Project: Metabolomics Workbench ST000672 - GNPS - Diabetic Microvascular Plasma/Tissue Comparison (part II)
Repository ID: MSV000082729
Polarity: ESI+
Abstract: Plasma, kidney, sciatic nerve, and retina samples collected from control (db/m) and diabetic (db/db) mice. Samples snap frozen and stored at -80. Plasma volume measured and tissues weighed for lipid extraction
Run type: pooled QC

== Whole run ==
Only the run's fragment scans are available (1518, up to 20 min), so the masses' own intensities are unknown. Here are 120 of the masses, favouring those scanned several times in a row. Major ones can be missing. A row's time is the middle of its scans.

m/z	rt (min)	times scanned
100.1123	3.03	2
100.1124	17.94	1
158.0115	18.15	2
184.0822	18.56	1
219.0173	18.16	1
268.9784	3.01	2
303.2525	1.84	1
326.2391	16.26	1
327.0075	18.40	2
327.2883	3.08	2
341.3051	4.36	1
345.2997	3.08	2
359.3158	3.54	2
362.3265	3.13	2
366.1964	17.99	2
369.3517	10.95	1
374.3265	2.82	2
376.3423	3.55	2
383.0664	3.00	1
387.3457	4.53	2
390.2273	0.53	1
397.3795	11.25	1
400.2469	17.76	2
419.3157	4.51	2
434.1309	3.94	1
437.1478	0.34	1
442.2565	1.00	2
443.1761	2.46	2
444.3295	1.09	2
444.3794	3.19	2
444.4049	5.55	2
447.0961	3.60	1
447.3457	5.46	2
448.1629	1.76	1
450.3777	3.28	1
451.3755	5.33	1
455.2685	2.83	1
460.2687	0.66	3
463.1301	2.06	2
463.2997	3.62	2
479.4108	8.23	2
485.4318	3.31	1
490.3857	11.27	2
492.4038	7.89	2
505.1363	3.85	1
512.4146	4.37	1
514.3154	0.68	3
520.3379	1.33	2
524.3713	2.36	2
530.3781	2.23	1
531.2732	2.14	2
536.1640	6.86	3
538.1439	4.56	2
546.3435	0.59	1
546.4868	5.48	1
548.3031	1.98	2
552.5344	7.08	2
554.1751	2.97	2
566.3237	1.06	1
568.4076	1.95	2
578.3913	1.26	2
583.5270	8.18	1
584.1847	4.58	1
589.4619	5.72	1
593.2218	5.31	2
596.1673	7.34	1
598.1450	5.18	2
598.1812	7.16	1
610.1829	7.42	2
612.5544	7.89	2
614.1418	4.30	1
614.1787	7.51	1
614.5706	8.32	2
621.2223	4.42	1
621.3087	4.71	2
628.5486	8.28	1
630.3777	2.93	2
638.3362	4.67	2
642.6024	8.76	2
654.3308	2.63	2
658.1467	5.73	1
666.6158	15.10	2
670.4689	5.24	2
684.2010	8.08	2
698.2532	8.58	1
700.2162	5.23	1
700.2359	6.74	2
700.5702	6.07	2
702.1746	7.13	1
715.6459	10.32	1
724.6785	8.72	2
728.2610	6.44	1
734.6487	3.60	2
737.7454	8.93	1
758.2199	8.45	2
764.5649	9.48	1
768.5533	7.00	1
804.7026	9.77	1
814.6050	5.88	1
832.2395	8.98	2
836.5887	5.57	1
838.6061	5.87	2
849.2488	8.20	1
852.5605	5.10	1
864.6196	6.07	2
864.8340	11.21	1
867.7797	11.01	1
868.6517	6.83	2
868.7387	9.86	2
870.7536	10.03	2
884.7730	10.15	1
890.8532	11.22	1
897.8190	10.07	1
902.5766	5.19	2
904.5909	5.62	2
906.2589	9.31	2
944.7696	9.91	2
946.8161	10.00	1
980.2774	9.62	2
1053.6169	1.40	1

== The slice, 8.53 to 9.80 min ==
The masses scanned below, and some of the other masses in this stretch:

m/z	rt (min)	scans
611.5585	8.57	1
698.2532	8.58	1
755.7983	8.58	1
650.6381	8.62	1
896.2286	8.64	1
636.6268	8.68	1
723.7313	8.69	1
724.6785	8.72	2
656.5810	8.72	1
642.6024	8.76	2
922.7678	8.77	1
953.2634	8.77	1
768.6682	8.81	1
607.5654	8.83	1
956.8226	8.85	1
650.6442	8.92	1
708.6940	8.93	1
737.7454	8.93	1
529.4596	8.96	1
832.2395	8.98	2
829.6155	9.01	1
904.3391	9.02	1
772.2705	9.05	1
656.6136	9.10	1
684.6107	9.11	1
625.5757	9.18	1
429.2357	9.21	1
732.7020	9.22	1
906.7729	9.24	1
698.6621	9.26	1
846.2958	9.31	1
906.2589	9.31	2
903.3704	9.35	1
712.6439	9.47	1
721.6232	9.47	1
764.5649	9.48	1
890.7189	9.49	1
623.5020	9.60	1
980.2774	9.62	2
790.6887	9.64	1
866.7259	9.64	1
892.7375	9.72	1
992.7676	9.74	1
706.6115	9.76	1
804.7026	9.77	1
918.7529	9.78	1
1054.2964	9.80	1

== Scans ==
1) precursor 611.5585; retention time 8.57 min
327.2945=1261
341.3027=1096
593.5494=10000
Best ion formula, uncertain: C38H75O5+.
Peak assignments: 593.5494 = C38H73O4+ (H2O lost)

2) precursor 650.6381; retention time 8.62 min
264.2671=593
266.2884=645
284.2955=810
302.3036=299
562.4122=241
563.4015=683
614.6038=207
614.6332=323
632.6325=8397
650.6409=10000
Best ion formula, uncertain: C42H82NO3+. What was isolated is the M+2 isotope of that ion.

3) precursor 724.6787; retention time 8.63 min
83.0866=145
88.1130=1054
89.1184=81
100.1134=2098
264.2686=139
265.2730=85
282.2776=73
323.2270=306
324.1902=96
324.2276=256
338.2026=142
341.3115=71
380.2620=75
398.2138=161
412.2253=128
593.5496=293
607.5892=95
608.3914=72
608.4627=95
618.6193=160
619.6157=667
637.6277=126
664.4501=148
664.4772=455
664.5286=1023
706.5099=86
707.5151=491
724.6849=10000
Fragments with one fitting formula: 100.1134 C6H14N+, 88.1130 C5H14N+, 83.0866 C6H11+.

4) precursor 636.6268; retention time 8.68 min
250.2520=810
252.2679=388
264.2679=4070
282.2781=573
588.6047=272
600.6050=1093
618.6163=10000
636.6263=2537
The fragments point to ceramide: Cer 18:1;O2/23:0, C41H81NO3, [M+H]+. Double-bond positions are not determined.
Peak assignments: 636.6263 = C41H82NO3+ (precursor); 618.6163 = C41H80NO2+ (H2O lost); 600.6050 = C41H78NO+ (2 H2O lost); 282.2781 = C18H36NO+; 264.2679 = C18H34N+; 250.2520 = C17H32N+

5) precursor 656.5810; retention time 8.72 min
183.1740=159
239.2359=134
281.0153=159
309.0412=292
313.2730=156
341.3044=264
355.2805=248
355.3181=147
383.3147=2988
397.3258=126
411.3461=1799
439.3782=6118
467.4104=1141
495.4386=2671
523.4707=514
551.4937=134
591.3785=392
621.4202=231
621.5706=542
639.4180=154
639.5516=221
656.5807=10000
Level 3: TG 36:0 | C39H74O6 | [M+NH4]+. Sum composition; the individual chains are not resolved.
Peak assignments: 656.5807 = C39H78NO6+ (precursor); 523.4707 = C33H63O4+; 495.4386 = C31H59O4+; 467.4104 = C29H55O4+; 439.3782 = C27H51O4+; 411.3461 = C25H47O4+; 383.3147 = C23H43O4+; 341.3044 = C21H41O3+

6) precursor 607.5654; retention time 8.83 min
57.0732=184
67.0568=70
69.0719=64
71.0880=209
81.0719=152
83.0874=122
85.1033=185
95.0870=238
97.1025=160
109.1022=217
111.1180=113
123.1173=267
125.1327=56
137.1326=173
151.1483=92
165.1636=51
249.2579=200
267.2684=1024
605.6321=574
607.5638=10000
Ion formula C39H75O4+; adduct and structure open. Confidence 0.99.
Peak assignments: 607.5638 = C39H75O4+ (precursor); 267.2684 = C18H35O+; 249.2579 = C18H33+; 165.1636 = C12H21+; 151.1483 = C11H19+; 137.1326 = C10H17+; 125.1327 = C9H17+; 123.1173 = C9H15+; 111.1180 = C8H15+; 109.1022 = C8H13+; 97.1025 = C7H13+

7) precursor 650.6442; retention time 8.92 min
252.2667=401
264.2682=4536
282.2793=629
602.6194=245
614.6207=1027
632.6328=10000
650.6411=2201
ceramide; Cer 18:1;O2/24:0; C42H83NO3; [M+H]+.
Peak assignments: 650.6411 = C42H84NO3+ (precursor); 632.6328 = C42H82NO2+ (H2O lost); 614.6207 = C42H80NO+ (2 H2O lost); 282.2793 = C18H36NO+; 264.2682 = C18H34N+

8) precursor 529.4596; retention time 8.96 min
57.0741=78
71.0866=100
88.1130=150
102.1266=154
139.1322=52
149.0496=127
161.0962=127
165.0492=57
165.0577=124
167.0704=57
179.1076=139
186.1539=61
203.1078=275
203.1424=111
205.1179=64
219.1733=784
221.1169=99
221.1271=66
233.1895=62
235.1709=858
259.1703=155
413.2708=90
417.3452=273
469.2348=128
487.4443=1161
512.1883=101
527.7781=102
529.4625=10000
Fragments with one fitting formula: 88.1130 C5H14N+, 71.0866 C5H11+.

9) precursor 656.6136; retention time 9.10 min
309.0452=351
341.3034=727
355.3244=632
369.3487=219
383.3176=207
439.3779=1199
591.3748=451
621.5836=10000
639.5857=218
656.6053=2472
Best ion formula, uncertain: C40H82NO5+.
Peak assignments: 621.5836 = C40H77O4+ (H2O + NH3 lost); 341.3034 = C21H41O3+

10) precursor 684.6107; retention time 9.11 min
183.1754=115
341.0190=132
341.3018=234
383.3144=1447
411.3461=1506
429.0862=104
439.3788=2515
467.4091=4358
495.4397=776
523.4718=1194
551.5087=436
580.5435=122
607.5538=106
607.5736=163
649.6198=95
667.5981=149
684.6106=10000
Level 3: TG 38:0 | C41H78O6 | [M+NH4]+.
Peak assignments: 684.6106 = C41H82NO6+ (precursor); 523.4718 = C33H63O4+; 495.4397 = C31H59O4+; 467.4091 = C29H55O4+; 439.3788 = C27H51O4+; 411.3461 = C25H47O4+; 383.3144 = C23H43O4+

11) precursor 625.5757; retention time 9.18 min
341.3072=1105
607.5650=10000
Best ion formula, uncertain: C39H77O5+.
Peak assignments: 607.5650 = C39H75O4+ (H2O lost); 341.3072 = C21H41O3+

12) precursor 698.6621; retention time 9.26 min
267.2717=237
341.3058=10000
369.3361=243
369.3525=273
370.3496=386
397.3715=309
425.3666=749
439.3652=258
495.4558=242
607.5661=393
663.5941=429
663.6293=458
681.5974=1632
diacylglycerol; DG 40:0; C43H84O5; [M+NH4]+.
Peak assignments: 663.6293 = C43H83O4+ (H2O + NH3 lost); 341.3058 = C21H41O3+

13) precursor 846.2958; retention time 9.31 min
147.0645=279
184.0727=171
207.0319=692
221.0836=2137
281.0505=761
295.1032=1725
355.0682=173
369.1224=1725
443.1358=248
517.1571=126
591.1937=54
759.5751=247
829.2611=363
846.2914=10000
Reads as siloxane background ion. Confidence 0.95.

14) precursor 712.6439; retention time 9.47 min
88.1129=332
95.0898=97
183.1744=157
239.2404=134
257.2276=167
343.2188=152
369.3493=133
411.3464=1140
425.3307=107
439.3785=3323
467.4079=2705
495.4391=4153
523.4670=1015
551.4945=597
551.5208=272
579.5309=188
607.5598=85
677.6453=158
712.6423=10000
Lipid: TG 40:0 (C43H82O6, [M+NH4]+). Sum composition; the individual chains are not resolved.
Peak assignments: 712.6423 = C43H86NO6+ (precursor); 495.4391 = C31H59O4+; 467.4079 = C29H55O4+; 439.3785 = C27H51O4+; 411.3464 = C25H47O4+; 257.2276 = C19H29+; 88.1129 = C5H14N+

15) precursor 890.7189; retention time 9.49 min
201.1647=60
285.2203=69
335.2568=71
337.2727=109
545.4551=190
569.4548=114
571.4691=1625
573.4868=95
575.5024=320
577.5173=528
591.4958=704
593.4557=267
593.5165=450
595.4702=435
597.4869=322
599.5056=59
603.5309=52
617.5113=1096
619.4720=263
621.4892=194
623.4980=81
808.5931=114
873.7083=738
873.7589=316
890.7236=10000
Level 3: TG 54:9 | C57H92O6 | [M+NH4]+. Only the total of carbons and double bonds is known.
Peak assignments: 890.7236 = C57H96NO6+ (precursor); 621.4892 = C41H65O4+; 619.4720 = C41H63O4+; 617.5113 = C39H69O5+; 597.4869 = C39H65O4+; 595.4702 = C39H63O4+; 593.5165 = C37H69O5+; 593.4557 = C39H61O4+; 591.4958 = C37H67O5+; 577.5173 = C37H69O4+; 575.5024 = C37H67O4+; 573.4868 = C37H65O4+; 571.4691 = C37H63O4+; 569.4548 = C37H61O4+; 545.4551 = C35H61O4+; 337.2727 = C21H37O3+; 335.2568 = C21H35O3+; 285.2203 = C20H29O+

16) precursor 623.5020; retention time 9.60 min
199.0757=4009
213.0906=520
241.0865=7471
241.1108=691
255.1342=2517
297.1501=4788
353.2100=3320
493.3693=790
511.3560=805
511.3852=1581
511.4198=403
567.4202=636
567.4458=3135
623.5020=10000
Ion formula C41H67O4+; adduct and structure open. Confidence 0.93.
Peak assignments: 623.5020 = C41H67O4+ (precursor); 567.4458 = C37H59O4+ (C4H8 lost); 493.3693 = C33H49O3+; 353.2100 = C23H29O3+; 297.1501 = C19H21O3+; 241.0865 = C15H13O3+; 213.0906 = C14H13O2+; 199.0757 = C13H11O2+

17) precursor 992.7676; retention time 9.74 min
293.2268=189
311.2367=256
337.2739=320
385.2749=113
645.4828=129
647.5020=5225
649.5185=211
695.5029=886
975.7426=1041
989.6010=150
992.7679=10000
Lipid: TG 62:14 (C65H98O6, [M+NH4]+). Only the total of carbons and double bonds is known.
Peak assignments: 992.7679 = C65H102NO6+ (precursor); 975.7426 = C65H99O6+ (NH3 lost); 695.5029 = C47H67O4+; 649.5185 = C43H69O4+; 647.5020 = C43H67O4+; 337.2739 = C21H37O3+; 311.2367 = C22H31O+

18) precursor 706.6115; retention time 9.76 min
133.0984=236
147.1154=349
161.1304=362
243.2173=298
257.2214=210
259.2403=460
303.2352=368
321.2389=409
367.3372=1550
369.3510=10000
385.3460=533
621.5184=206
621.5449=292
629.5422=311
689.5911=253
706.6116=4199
[M+NH4]+ of CE 20:4;O, C47H76O3. Confidence 0.95.
Peak assignments: 706.6116 = C47H80NO3+ (precursor); 385.3460 = C27H45O+; 369.3510 = C27H45+; 367.3372 = C27H43+

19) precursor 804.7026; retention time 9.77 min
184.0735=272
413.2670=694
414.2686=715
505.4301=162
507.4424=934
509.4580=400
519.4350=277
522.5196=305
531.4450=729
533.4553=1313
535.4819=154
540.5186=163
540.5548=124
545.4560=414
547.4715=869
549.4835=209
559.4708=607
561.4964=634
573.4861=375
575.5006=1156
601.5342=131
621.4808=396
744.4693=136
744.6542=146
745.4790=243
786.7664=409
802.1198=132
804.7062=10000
Ion formula C50H94NO6+; adduct and structure open. Confidence 0.99.
Peak assignments: 804.7062 = C50H94NO6+ (precursor); 744.6542 = C47H86NO5+ (C3H8O lost); 575.5006 = C37H67O4+; 573.4861 = C37H65O4+; 559.4708 = C36H63O4+; 547.4715 = C35H63O4+; 545.4560 = C35H61O4+; 540.5548 = C38H70N+; 540.5186 = C37H66NO+; 533.4553 = C34H61O4+; 531.4450 = C34H59O4+; 522.5196 = C38H66+•; 509.4580 = C32H61O4+; 507.4424 = C32H59O4+; 413.2670 = C26H37O4+

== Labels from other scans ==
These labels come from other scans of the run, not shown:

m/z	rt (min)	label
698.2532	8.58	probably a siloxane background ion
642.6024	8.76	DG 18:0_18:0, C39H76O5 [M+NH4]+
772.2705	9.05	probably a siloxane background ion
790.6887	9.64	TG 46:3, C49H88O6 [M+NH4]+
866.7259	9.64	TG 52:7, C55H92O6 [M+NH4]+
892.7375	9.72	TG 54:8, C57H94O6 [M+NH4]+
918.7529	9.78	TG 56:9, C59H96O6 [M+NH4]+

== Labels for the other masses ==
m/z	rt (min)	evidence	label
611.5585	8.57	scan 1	tentatively C38H75O5+
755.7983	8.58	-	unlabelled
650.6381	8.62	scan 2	perhaps an isotope peak of C42H82NO3+
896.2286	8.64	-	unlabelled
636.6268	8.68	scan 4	Cer 18:1;O2/23:0, C41H81NO3 [M+H]+
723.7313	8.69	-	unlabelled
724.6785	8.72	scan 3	unlabelled
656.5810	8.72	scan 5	TG 36:0, C39H74O6 [M+NH4]+
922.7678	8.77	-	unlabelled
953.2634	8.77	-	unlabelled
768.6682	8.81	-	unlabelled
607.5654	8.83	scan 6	C39H75O4+
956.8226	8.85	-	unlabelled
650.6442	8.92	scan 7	Cer 18:1;O2/24:0, C42H83NO3 [M+H]+
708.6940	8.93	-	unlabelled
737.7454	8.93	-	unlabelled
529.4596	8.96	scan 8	unlabelled
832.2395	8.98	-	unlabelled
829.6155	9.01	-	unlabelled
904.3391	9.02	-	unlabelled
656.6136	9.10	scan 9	tentatively C40H82NO5+
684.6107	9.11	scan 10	TG 38:0, C41H78O6 [M+NH4]+
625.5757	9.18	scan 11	tentatively C39H77O5+
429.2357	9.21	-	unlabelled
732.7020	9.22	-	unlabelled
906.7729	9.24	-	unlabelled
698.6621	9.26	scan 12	DG 40:0, C43H84O5 [M+NH4]+
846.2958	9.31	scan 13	probably a siloxane background ion
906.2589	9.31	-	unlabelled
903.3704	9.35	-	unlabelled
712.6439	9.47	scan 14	TG 40:0, C43H82O6 [M+NH4]+
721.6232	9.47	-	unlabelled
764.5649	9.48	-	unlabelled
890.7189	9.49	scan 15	TG 54:9, C57H92O6 [M+NH4]+
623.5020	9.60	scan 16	C41H67O4+
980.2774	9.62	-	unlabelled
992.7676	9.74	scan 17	TG 62:14, C65H98O6 [M+NH4]+
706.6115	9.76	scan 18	CE 20:4;O, C47H76O3 [M+NH4]+
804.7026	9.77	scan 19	C50H94NO6+
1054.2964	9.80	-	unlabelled